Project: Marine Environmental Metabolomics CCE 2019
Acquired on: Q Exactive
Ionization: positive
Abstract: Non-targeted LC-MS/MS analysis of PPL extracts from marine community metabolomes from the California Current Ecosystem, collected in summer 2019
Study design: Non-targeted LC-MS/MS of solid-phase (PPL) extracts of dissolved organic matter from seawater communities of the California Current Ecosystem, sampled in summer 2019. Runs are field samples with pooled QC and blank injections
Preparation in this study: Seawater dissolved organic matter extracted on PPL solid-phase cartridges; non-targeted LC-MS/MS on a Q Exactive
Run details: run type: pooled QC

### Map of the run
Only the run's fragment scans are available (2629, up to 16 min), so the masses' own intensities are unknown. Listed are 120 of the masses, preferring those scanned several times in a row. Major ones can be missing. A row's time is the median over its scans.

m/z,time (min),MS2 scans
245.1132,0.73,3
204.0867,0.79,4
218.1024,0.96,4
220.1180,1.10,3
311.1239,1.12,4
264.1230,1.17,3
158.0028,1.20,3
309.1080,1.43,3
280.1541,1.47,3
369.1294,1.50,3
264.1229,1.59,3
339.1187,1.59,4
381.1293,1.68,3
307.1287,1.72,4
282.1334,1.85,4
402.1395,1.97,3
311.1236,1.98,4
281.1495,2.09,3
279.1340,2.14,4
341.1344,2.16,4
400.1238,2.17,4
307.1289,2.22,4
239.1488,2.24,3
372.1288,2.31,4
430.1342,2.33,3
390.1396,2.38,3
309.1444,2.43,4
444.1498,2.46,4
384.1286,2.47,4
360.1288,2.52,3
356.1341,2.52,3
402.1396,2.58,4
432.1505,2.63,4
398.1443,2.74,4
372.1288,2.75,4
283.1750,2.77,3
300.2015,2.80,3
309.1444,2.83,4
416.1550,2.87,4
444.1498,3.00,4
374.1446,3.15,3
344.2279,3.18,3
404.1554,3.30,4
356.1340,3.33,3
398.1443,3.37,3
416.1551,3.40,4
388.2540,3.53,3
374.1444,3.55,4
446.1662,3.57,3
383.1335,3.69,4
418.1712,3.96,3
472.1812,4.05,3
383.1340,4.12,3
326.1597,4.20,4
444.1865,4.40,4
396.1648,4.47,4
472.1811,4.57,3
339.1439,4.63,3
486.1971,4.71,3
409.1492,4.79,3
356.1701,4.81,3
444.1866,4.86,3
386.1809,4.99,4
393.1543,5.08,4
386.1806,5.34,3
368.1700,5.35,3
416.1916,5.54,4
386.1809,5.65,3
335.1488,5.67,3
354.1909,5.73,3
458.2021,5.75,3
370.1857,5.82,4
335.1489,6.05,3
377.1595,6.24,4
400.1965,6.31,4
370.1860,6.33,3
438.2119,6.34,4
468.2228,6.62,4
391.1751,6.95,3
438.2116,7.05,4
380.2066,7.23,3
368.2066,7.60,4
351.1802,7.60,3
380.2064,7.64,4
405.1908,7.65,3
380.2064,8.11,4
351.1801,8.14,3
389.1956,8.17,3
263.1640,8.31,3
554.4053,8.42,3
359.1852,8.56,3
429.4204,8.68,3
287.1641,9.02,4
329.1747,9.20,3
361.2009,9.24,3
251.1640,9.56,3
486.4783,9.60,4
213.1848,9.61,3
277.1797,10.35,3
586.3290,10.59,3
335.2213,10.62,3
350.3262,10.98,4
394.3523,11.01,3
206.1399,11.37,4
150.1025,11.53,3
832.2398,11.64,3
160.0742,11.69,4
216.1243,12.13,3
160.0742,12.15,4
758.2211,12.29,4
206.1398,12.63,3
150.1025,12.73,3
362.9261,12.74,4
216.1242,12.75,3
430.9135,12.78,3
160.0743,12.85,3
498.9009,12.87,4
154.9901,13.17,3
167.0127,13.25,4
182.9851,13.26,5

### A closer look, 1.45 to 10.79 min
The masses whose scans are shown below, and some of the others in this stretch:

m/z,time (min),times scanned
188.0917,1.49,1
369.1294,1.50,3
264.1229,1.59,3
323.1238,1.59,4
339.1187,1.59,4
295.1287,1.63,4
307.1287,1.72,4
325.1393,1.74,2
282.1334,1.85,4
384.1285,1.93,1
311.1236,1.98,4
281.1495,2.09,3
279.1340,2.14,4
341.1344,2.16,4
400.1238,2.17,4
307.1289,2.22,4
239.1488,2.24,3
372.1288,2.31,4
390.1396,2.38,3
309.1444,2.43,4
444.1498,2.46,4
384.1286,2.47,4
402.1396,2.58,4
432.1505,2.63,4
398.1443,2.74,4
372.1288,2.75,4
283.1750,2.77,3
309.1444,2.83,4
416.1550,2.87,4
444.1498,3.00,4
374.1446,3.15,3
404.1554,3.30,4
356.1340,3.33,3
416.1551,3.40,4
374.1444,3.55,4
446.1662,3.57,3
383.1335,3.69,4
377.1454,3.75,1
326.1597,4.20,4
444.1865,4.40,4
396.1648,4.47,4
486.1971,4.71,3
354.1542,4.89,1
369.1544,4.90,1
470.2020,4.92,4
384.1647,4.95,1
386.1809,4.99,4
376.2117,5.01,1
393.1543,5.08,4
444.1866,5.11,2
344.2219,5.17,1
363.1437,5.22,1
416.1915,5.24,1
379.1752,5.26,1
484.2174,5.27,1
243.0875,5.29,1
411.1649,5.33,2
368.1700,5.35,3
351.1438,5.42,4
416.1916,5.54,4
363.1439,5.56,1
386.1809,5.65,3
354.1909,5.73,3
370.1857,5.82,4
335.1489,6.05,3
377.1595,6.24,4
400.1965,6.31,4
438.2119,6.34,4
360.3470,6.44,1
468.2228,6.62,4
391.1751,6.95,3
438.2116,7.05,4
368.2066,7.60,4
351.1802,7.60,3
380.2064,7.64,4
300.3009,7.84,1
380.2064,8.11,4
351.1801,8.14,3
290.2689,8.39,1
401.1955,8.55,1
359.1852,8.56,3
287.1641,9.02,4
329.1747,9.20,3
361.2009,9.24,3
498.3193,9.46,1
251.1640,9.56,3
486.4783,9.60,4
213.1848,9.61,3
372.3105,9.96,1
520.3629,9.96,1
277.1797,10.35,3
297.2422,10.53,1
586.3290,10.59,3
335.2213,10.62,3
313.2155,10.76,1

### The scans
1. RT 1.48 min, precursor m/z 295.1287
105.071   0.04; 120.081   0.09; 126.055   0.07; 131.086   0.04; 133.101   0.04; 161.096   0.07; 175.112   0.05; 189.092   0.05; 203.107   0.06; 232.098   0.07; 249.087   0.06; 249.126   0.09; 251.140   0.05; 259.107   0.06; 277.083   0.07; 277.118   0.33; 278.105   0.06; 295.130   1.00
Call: Composition C14H19N2O5+; not identified further. (p = 0.99).
Peaks: 105.071 = C8H9+ | 120.081 = C8H10N+ | 126.055 = C6H8NO2+ | 131.086 = C10H11+ | 161.096 = C11H13O+ | 175.112 = C12H15O+ | 189.092 = C12H13O2+ | 203.107 = C13H15O2+ | 232.098 = C13H14NO3+ | 249.087 = C12H13N2O4+ | 251.140 = C13H19N2O3+ | 277.118 = C14H17N2O4+ | 295.130 = C14H19N2O5+ (precursor)

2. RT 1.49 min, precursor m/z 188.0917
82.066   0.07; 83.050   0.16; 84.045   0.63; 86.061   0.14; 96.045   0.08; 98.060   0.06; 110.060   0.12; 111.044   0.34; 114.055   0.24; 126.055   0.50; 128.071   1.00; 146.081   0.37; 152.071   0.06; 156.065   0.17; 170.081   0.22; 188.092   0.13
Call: Composition C8H14NO4+; not identified further. (p = 1.00). Class: Organooxygen compounds.
Peaks: 82.066 = C5H8N+ | 83.050 = C5H7O+ | 84.045 = C4H6NO+ | 86.061 = C4H8NO+ | 96.045 = C5H6NO+ | 98.060 = C5H8NO+ | 110.060 = C6H8NO+ | 111.044 = C6H7O2+ | 114.055 = C5H8NO2+ | 126.055 = C6H8NO2+ | 128.071 = C6H10NO2+ | 146.081 = C6H12NO3+ | 152.071 = C8H10NO2+ | 156.065 = C7H10NO3+ | 170.081 = C8H12NO3+ | 188.092 = C8H14NO4+ (precursor)

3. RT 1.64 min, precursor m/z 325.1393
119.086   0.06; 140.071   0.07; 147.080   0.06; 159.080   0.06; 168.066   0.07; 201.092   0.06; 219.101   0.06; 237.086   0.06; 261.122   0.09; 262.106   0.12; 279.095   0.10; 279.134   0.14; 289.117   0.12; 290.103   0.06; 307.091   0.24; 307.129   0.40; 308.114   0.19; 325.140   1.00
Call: Composition C15H21N2O6+; not identified further. (p = 0.97).
Peaks: 119.086 = C9H11+ | 140.071 = C7H10NO2+ | 147.080 = C10H11O+ | 159.080 = C11H11O+ | 168.066 = C8H10NO3+ | 201.092 = C13H13O2+ | 219.101 = C13H15O3+ | 279.134 = C14H19N2O4+ | 290.103 = C15H16NO5+ | 307.129 = C15H19N2O5+ | 308.114 = C15H18NO6+ | 325.140 = C15H21N2O6+ (precursor)

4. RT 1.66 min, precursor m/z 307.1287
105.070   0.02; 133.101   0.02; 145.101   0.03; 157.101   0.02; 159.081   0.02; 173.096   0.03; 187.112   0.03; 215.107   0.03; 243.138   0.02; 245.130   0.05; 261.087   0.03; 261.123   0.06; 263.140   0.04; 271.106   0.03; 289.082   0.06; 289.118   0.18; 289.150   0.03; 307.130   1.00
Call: Composition C15H19N2O5+; not identified further. (p = 1.00).
Peaks: 105.070 = C8H9+ | 159.081 = C11H11O+ | 187.112 = C13H15O+ | 215.107 = C14H15O2+ | 245.130 = C14H17N2O2+ | 261.087 = C13H13N2O4+ | 263.140 = C14H19N2O3+ | 289.118 = C15H17N2O4+ | 307.130 = C15H19N2O5+ (precursor)

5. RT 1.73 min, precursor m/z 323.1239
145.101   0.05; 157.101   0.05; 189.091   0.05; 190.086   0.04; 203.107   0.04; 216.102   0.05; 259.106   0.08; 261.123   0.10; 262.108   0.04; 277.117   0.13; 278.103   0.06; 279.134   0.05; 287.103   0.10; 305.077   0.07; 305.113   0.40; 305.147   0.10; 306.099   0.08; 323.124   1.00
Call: Composition C15H19N2O6+; not identified further. (p = 0.99).
Peaks: 189.091 = C12H13O2+ | 190.086 = C11H12NO2+ | 203.107 = C13H15O2+ | 216.102 = C13H14NO2+ | 259.106 = C11H17NO6+• | 262.108 = C14H16NO4+ | 278.103 = C14H16NO5+ | 279.134 = C14H19N2O4+ | 287.103 = C15H15N2O4+ | 305.113 = C15H17N2O5+ | 306.099 = C15H16NO6+ | 323.124 = C15H19N2O6+ (precursor)

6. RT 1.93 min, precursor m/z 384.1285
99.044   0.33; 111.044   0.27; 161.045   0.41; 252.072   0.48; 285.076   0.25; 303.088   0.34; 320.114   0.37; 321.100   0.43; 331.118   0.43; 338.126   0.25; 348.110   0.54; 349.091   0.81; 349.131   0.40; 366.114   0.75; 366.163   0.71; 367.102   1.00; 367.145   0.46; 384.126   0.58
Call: Composition C17H22NO9+; not identified further. (p = 0.90).
Peaks: 99.044 = C5H7O2+ | 111.044 = C6H7O2+ | 161.045 = C6H9O5+ | 252.072 = C8H14NO8+ | 285.076 = C16H13O5+ | 303.088 = C16H15O6+ | 320.114 = C16H18NO6+ | 367.102 = C17H19O9+ | 384.126 = C17H22NO9+ (precursor)

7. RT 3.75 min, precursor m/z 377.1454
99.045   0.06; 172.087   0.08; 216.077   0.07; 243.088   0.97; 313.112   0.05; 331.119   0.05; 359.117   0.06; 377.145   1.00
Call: Level 3: C17H20N4O6 | [M+H]+ | Riboflavin or isomer | Cc1cc2nc3c(=O)[nH]c(=O)nc-3n(CC(O)C(O)C(O)CO)c2cc1C. Belongs to Organoheterocyclic compounds / Pteridines and derivatives.
Peaks: 99.045 = C5H7O2+ | 172.087 = C10H10N3+ | 216.077 = C11H10N3O2+ | 377.145 = C17H21N4O6+ (precursor)

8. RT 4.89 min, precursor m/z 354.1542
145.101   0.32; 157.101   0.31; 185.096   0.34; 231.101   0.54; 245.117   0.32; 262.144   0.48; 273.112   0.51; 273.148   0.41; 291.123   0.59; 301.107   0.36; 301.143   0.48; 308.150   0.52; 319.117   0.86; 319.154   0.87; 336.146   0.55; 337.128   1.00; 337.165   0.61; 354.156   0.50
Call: Composition C17H24NO7+; not identified further. (p = 1.00).
Peaks: 185.096 = C13H13O+ | 231.101 = C14H15O3+ | 245.117 = C15H17O3+ | 262.144 = C15H20NO3+ | 273.112 = C16H17O4+ | 291.123 = C16H19O5+ | 301.107 = C17H17O5+ | 308.150 = C16H22NO5+ | 336.146 = C17H22NO6+ | 354.156 = C17H24NO7+ (precursor)

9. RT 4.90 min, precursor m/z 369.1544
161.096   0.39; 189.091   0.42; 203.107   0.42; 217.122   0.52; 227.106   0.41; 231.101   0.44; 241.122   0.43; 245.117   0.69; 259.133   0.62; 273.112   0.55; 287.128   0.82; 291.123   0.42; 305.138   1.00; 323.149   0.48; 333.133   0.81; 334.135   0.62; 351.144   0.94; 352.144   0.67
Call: Ion C18H25O8+, likely [M+H]+ of C18H24O8; structure open. (p = 0.97).
Peaks: 161.096 = C11H13O+ | 189.091 = C12H13O2+ | 203.107 = C13H15O2+ | 217.122 = C14H17O2+ | 227.106 = C15H15O2+ | 231.101 = C14H15O3+ | 241.122 = C16H17O2+ | 245.117 = C15H17O3+ | 259.133 = C16H19O3+ | 273.112 = C16H17O4+ | 287.128 = C17H19O4+ | 291.123 = C16H19O5+ | 323.149 = C17H23O6+ | 333.133 = C18H21O6+ | 351.144 = C18H23O7+

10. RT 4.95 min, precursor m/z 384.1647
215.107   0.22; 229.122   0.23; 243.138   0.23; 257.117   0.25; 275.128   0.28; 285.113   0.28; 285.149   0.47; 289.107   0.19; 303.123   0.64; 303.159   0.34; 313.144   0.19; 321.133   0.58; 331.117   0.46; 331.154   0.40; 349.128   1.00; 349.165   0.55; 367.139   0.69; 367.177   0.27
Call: Ion C18H26NO8+, likely [M+NH4]+ of C18H22O8; structure open. (p = 0.97).
Peaks: 215.107 = C14H15O2+ | 229.122 = C15H17O2+ | 243.138 = C16H19O2+ | 257.117 = C16H17O3+ | 275.128 = C16H19O4+ | 285.113 = C17H17O4+ | 289.107 = C16H17O5+ | 303.123 = C17H19O5+ | 321.133 = C17H21O6+ | 367.139 = C18H23O8+

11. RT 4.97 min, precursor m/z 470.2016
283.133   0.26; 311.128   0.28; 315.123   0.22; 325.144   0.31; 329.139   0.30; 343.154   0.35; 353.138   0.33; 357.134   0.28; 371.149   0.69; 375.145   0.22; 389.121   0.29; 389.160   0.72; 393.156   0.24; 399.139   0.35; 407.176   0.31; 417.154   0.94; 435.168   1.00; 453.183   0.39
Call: Ion C22H32NO10+, likely [M+NH4]+ of C22H28O10; structure open.

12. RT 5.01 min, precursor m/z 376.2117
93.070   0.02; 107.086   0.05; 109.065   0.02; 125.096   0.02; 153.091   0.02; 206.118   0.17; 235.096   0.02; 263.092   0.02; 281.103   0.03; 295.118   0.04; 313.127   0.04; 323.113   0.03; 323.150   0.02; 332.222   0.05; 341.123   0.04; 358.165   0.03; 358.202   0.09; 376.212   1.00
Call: Ion C21H30NO5+, likely [M+H]+ of C21H29NO5; structure open. (p = 0.74).
Peaks: 93.070 = C7H9+ | 107.086 = C8H11+ | 109.065 = C7H9O+ | 125.096 = C8H13O+ | 153.091 = C9H13O2+ | 206.118 = C12H16NO2+ | 263.092 = C14H15O5+ | 332.222 = C20H30NO3+ | 358.202 = C21H28NO4+ | 376.212 = C21H30NO5+ (precursor)

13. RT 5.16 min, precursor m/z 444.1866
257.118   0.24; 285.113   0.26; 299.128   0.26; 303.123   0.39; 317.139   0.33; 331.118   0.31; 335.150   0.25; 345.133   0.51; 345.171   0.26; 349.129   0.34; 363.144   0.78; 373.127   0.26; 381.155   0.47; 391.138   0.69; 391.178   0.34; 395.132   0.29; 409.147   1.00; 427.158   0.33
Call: Ion C20H30NO10+, likely [M+NH4]+ of C20H26O10; structure open. (p = 0.98).
Peaks: 285.113 = C17H17O4+ | 299.128 = C18H19O4+ | 303.123 = C17H19O5+ | 317.139 = C18H21O5+ | 331.118 = C18H19O6+ | 335.150 = C18H23O6+ | 345.133 = C19H21O6+ | 349.129 = C18H21O7+ | 363.144 = C19H23O7+ | 381.155 = C19H25O8+

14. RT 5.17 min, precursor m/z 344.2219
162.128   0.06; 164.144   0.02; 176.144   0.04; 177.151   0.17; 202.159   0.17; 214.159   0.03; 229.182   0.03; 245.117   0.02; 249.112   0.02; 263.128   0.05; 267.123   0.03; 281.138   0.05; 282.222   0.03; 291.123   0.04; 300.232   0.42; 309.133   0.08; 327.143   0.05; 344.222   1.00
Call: Composition C21H30NO3+; not identified further.

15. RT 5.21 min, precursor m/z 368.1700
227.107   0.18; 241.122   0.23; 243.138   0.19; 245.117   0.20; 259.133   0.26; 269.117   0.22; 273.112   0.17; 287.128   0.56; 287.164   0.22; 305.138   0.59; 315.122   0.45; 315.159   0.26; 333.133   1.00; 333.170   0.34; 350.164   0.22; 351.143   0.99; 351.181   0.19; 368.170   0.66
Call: Ion C18H26NO7+, likely [M+NH4]+ of C18H22O7; structure open.

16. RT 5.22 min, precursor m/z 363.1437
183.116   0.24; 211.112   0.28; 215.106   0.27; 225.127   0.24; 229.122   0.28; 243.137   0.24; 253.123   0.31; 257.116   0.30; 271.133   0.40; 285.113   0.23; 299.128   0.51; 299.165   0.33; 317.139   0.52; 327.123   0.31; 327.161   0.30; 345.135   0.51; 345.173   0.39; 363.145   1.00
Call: Ion C19H23O7+, likely [M+H]+ of C19H22O7; structure open. (p = 0.87).
Peaks: 183.116 = C14H15+ | 211.112 = C15H15O+ | 215.106 = C14H15O2+ | 225.127 = C16H17O+ | 229.122 = C15H17O2+ | 253.123 = C17H17O2+ | 271.133 = C17H19O3+ | 285.113 = C17H17O4+ | 299.128 = C18H19O4+ | 317.139 = C18H21O5+ | 327.123 = C19H19O5+ | 345.135 = C19H21O6+ | 363.145 = C19H23O7+ (precursor)

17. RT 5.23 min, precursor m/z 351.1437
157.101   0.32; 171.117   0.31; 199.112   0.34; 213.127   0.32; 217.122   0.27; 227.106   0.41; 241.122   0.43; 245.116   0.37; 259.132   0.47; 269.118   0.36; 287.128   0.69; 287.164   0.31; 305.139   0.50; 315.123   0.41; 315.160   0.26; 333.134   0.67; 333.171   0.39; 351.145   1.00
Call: Ion C18H23O7+, likely [M+H]+ of C18H22O7; structure open. (p = 0.89).
Peaks: 171.117 = C13H15+ | 199.112 = C14H15O+ | 213.127 = C15H17O+ | 217.122 = C14H17O2+ | 227.106 = C15H15O2+ | 241.122 = C16H17O2+ | 269.118 = C17H17O3+ | 287.128 = C17H19O4+ | 305.139 = C17H21O5+ | 315.123 = C18H19O5+ | 333.134 = C18H21O6+ | 351.145 = C18H23O7+ (precursor)

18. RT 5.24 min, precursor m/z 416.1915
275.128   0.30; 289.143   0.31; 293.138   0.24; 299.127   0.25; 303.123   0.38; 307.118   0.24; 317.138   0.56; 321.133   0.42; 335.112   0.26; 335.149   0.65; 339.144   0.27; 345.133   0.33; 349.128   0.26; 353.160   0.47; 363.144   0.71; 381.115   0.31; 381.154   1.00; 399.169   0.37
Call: Ion C19H30NO9+, likely [M+NH4]+ of C19H26O9; structure open. (p = 0.90).
Peaks: 275.128 = C16H19O4+ | 289.143 = C17H21O4+ | 303.123 = C17H19O5+ | 307.118 = C16H19O6+ | 321.133 = C17H21O6+ | 349.128 = C18H21O7+ | 353.160 = C18H25O7+ | 363.144 = C19H23O7+

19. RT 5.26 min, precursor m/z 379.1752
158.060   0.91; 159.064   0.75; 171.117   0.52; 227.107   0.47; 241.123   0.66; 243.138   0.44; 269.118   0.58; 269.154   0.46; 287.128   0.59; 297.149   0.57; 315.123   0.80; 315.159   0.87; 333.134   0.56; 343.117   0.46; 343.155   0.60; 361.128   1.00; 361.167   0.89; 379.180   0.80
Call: Ion C20H27O7+, likely [M+H]+ of C20H26O7; structure open. (p = 0.91).
Peaks: 171.117 = C13H15+ | 227.107 = C15H15O2+ | 241.123 = C16H17O2+ | 243.138 = C16H19O2+ | 269.118 = C17H17O3+ | 269.154 = C18H21O2+ | 287.128 = C17H19O4+ | 297.149 = C19H21O3+ | 315.123 = C18H19O5+ | 315.159 = C19H23O4+ | 333.134 = C18H21O6+ | 343.155 = C20H23O5+ | 379.180 = C20H27O7+ (precursor)

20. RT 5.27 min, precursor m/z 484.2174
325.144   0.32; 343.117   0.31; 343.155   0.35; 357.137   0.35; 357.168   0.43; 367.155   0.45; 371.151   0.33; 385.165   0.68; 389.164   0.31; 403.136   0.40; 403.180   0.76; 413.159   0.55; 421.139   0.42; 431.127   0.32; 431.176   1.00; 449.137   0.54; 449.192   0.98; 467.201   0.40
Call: Composition C23H34NO10+; not identified further. This scan alone may not settle the call.

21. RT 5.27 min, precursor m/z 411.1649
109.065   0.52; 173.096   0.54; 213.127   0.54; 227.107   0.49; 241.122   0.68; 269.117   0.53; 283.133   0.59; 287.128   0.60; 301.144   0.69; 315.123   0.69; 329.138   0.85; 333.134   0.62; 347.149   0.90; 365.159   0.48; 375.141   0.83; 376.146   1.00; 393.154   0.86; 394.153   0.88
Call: Ion C20H27O9+, likely [M+H]+ of C20H26O9; structure open. (p = 0.94).
Peaks: 109.065 = C7H9O+ | 213.127 = C15H17O+ | 227.107 = C15H15O2+ | 241.122 = C16H17O2+ | 269.117 = C17H17O3+ | 283.133 = C18H19O3+ | 287.128 = C17H19O4+ | 301.144 = C18H21O4+ | 315.123 = C18H19O5+ | 329.138 = C19H21O5+ | 333.134 = C18H21O6+ | 347.149 = C19H23O6+ | 393.154 = C20H25O8+

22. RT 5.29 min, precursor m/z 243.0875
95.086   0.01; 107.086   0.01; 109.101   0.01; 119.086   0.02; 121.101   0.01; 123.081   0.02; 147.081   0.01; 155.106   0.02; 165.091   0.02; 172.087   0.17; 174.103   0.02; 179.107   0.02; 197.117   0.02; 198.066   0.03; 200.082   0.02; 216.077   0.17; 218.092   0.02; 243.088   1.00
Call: [M+H]+ of C12H10N4O2, probably lumichrome, Cc1cc2nc3[nH]c(=O)[nH]c(=O)c3nc2cc1C. (p = 0.75). Class: Pteridines and derivatives.
Peaks: 119.086 = C9H11+ | 147.081 = C10H11O+ | 172.087 = C10H10N3+ | 198.066 = C11H8N3O+ | 200.082 = C11H10N3O+ | 216.077 = C11H10N3O2+ | 243.088 = C12H11N4O2+ (precursor)
Chance of each structure for C12H10N4O2 [M+H]+: lumichrome, Cc1cc2nc3[nH]c(=O)[nH]c(=O)c3nc2cc1C, p=0.75 | 8,9-dimethyl-1H-pyrimido[5,4-c]cinnoline-2,4-dione, Cc1cc2nnc3c(=O)[nH]c(=O)[nH]c3c2cc1C, p=0.05 | something else, p=0.20

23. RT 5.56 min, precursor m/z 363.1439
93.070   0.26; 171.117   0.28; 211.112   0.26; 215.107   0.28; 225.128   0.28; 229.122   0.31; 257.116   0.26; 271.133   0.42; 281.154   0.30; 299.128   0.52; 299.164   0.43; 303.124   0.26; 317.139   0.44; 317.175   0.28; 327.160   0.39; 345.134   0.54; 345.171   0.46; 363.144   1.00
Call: Composition C19H23O7+; not identified further. (p = 0.99).
Peaks: 93.070 = C7H9+ | 171.117 = C13H15+ | 211.112 = C15H15O+ | 215.107 = C14H15O2+ | 225.128 = C16H17O+ | 229.122 = C15H17O2+ | 271.133 = C17H19O3+ | 299.128 = C18H19O4+ | 303.124 = C17H19O5+ | 317.139 = C18H21O5+ | 345.134 = C19H21O6+ | 363.144 = C19H23O7+ (precursor)

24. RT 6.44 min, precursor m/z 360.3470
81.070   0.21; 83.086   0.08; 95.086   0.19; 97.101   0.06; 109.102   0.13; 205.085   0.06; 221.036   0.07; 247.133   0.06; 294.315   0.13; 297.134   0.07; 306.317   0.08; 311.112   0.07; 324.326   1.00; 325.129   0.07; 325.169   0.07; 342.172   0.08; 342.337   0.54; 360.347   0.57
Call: Ion C21H46NO3+, likely [M+H]+ of C21H45NO3; structure open. (p = 0.96).
Peaks: 81.070 = C6H9+ | 83.086 = C6H11+ | 95.086 = C7H11+ | 97.101 = C7H13+ | 109.102 = C8H13+ | 306.317 = C21H40N+ | 324.326 = C21H42NO+ | 342.337 = C21H44NO2+ | 360.347 = C21H46NO3+ (precursor)

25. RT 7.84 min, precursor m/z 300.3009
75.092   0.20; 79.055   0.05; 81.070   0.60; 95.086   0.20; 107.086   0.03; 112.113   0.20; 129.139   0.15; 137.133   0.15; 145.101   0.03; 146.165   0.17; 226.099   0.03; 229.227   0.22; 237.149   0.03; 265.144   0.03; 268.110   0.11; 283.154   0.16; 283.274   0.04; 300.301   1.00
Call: Ion C17H38N3O+, likely [M+H]+ of C17H37N3O; structure open. (p = 0.76).
Peaks: 75.092 = C3H11N2+ | 79.055 = C6H7+ | 81.070 = C6H9+ | 95.086 = C7H11+ | 107.086 = C8H11+ | 112.113 = C7H14N+ | 129.139 = C7H17N2+ | 137.133 = C10H17+ | 146.165 = C7H20N3+ | 229.227 = C13H29N2O+ | 300.301 = C17H38N3O+ (precursor)

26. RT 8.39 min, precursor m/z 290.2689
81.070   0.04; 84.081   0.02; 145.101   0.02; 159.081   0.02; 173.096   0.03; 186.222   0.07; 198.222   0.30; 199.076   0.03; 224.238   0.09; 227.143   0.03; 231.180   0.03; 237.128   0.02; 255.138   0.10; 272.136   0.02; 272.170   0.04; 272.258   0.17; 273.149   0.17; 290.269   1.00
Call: Ion C16H36NO3+, likely [M+H]+ of C16H35NO3; structure open. (p = 0.93).
Peaks: 81.070 = C6H9+ | 84.081 = C5H10N+ | 186.222 = C12H28N+ | 198.222 = C13H28N+ | 224.238 = C15H30N+ | 272.258 = C16H34NO2+ | 290.269 = C16H36NO3+ (precursor)
Chance of each structure for C16H35NO3 [M+H]+: 2-(dodecylamino)-2-(hydroxymethyl)propane-1,3-diol, CCCCCCCCCCCCNC(CO)(CO)CO, p=0.31 | CCCCCCCCCCCCNCC(O)C(O)CO (in silico), p=0.03 | something else, p=0.66

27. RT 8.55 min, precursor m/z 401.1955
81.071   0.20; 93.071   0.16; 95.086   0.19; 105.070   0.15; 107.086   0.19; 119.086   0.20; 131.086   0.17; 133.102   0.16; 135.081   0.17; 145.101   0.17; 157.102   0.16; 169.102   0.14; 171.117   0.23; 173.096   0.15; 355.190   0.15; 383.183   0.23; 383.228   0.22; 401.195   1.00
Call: Composition C23H29O6+; not identified further. (p = 0.97).
Peaks: 81.071 = C6H9+ | 93.071 = C7H9+ | 95.086 = C7H11+ | 105.070 = C8H9+ | 107.086 = C8H11+ | 119.086 = C9H11+ | 131.086 = C10H11+ | 135.081 = C9H11O+ | 169.102 = C13H13+ | 171.117 = C13H15+ | 401.195 = C23H29O6+ (precursor)

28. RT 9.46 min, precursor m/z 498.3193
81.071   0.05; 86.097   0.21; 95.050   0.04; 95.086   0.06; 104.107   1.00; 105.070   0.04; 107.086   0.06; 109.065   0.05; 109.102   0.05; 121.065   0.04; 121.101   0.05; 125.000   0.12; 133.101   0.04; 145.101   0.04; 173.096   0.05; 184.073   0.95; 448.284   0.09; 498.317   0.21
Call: Ion C23H49NO8P+, likely [M+H]+ of C23H48NO8P; structure open. (p = 0.97). Class: Glycerophospholipids.
Peaks: 81.071 = C6H9+ | 86.097 = C5H12N+ | 95.050 = C6H7O+ | 95.086 = C7H11+ | 104.107 = C5H14NO+ | 105.070 = C8H9+ | 107.086 = C8H11+ | 109.065 = C7H9O+ | 109.102 = C8H13+ | 121.065 = C8H9O+ | 121.101 = C9H13+ | 125.000 = C2H6O4P+ | 184.073 = C5H15NO4P+ | 448.284 = C22H43NO6P+ | 498.317 = C23H49NO8P+ (precursor)

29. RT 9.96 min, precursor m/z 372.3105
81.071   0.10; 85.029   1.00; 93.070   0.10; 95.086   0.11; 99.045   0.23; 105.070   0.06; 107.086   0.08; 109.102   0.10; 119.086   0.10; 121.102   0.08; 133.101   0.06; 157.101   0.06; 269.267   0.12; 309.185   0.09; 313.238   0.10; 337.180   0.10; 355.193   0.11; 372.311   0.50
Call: Composition C21H42NO4+; not identified further. (p = 0.91).
Peaks: 81.071 = C6H9+ | 85.029 = C4H5O2+ | 93.070 = C7H9+ | 95.086 = C7H11+ | 99.045 = C5H7O2+ | 105.070 = C8H9+ | 107.086 = C8H11+ | 109.102 = C8H13+ | 119.086 = C9H11+ | 121.102 = C9H13+ | 313.238 = C18H33O4+ | 372.311 = C21H42NO4+ (precursor)

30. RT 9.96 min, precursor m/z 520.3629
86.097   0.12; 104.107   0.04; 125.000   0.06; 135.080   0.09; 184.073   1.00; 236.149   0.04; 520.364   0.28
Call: The ion is best explained as C30H50NO6+.
Peaks: 86.097 = C5H12N+ | 104.107 = C5H14NO+ | 135.080 = C9H11O+ | 236.149 = C10H22NO5+ | 520.364 = C30H50NO6+ (precursor)

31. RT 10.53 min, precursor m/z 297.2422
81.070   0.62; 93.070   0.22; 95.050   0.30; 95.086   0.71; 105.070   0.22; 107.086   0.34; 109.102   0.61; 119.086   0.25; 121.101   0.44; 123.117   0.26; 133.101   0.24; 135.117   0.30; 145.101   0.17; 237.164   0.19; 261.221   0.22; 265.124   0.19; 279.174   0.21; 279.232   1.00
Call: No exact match. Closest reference: FA 18:2;O3 ([M+H-H2O]+ 311.2217), shifted by -13.9793 (+H2 -O). That gives C18H33O3+. The scaffold is a hypothesis.
Peaks: 81.070 = C6H9+ | 93.070 = C7H9+ | 95.050 = C6H7O+ | 95.086 = C7H11+ | 105.070 = C8H9+ | 107.086 = C8H11+ | 109.102 = C8H13+ | 119.086 = C9H11+ | 121.101 = C9H13+ | 123.117 = C9H15+ | 135.117 = C10H15+ | 261.221 = C18H29O+ | 279.232 = C18H31O2+

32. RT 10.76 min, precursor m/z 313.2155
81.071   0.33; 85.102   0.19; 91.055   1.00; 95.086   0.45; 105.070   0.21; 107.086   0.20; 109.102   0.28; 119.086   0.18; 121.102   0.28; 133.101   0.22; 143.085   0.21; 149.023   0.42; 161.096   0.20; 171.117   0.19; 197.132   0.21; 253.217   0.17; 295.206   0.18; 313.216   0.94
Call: Composition C21H29O2+; not identified further. (p = 1.00).
Peaks: 81.071 = C6H9+ | 85.102 = C6H13+ | 91.055 = C7H7+ | 95.086 = C7H11+ | 105.070 = C8H9+ | 107.086 = C8H11+ | 109.102 = C8H13+ | 119.086 = C9H11+ | 121.102 = C9H13+ | 143.085 = C11H11+ | 161.096 = C11H13O+ | 171.117 = C13H15+ | 197.132 = C15H17+ | 295.206 = C21H27O+ | 313.216 = C21H29O2+ (precursor)

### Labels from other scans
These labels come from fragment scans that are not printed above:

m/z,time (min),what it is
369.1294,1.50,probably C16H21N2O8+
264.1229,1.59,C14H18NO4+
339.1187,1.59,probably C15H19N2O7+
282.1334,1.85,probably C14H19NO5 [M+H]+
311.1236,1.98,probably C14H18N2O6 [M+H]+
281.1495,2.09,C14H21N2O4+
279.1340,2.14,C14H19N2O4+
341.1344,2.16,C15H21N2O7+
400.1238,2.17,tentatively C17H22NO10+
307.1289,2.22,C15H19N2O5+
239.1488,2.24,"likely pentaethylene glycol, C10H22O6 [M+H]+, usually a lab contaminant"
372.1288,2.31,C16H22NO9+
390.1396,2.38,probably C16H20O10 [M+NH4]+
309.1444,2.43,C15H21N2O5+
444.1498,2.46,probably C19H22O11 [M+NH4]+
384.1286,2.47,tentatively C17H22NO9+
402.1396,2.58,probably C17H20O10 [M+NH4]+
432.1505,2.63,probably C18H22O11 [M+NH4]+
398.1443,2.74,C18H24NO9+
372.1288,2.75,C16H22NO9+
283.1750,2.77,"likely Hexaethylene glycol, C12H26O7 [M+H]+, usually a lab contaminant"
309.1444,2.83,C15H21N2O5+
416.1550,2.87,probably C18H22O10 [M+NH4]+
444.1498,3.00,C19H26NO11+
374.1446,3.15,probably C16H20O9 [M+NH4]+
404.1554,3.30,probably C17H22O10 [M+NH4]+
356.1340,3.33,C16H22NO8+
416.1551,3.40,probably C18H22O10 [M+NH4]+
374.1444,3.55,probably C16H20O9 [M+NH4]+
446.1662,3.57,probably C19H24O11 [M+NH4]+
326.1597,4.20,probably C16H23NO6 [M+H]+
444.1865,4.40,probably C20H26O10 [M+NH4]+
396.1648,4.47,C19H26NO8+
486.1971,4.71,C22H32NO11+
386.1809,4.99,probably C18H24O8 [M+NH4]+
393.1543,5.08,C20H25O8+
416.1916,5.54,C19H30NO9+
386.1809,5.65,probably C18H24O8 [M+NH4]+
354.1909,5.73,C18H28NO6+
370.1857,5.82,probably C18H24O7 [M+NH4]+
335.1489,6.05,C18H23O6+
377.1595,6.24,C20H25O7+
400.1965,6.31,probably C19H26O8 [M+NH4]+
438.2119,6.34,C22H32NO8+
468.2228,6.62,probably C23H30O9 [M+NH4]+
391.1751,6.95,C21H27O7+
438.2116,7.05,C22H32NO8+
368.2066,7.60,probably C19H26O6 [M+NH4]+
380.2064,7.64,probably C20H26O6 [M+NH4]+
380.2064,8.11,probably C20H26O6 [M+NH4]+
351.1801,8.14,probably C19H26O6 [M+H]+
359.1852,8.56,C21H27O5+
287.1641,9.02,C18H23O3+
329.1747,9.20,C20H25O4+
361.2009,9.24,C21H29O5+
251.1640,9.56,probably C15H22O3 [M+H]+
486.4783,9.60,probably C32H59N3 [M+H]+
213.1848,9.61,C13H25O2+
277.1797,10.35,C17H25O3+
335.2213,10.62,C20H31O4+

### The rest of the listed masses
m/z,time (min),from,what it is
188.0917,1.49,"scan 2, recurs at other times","C8H14NO4+ (perhaps background, or a peak's tail)"
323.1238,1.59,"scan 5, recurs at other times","C15H19N2O6+ (perhaps background, or a peak's tail)"
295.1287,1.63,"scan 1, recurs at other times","C14H19N2O5+ (perhaps background, or a peak's tail)"
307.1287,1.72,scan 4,C15H19N2O5+
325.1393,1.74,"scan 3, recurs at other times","C15H21N2O6+ (perhaps background, or a peak's tail)"
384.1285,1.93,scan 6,C17H22NO9+
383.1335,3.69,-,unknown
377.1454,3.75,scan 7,"tentatively Riboflavin or an isomer, C17H20N4O6 [M+H]+"
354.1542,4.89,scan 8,C17H24NO7+
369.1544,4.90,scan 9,probably C18H24O8 [M+H]+
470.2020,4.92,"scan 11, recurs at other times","probably C22H28O10 [M+NH4]+ (perhaps background, or a peak's tail)"
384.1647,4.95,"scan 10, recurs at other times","probably C18H22O8 [M+NH4]+ (perhaps background, or a peak's tail)"
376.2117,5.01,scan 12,probably C21H29NO5 [M+H]+
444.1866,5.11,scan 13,probably C20H26O10 [M+NH4]+
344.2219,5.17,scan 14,probably C21H30NO3+
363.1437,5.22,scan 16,probably C19H22O7 [M+H]+
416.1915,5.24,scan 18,probably C19H26O9 [M+NH4]+
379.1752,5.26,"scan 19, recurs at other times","probably C20H26O7 [M+H]+ (perhaps background, or a peak's tail)"
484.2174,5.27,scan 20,probably C23H34NO10+
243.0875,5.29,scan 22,"likely lumichrome, C12H10N4O2 [M+H]+"
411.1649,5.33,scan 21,probably C20H26O9 [M+H]+
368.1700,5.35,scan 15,probably C18H22O7 [M+NH4]+
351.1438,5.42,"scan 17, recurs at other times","probably C18H22O7 [M+H]+ (perhaps background, or a peak's tail)"
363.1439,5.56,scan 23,C19H23O7+
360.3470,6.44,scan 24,probably C21H45NO3 [M+H]+
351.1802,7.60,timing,probably [M+H]+ of the molecule that gives 368.2066 (C19H26O6)
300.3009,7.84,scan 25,probably C17H37N3O [M+H]+
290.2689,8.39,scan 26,probably C16H35NO3 [M+H]+
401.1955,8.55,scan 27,C23H29O6+
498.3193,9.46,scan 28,probably C23H48NO8P [M+H]+
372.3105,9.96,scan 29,C21H42NO4+
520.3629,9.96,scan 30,C30H50NO6+
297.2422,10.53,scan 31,C18H33O3+
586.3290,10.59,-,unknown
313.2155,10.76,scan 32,C21H29O2+

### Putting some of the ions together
- At 7.60 min, 2 masses probably come from one molecule, C19H26O6: 368.2066 [M+NH4]+ and 351.1802 [M+H]+.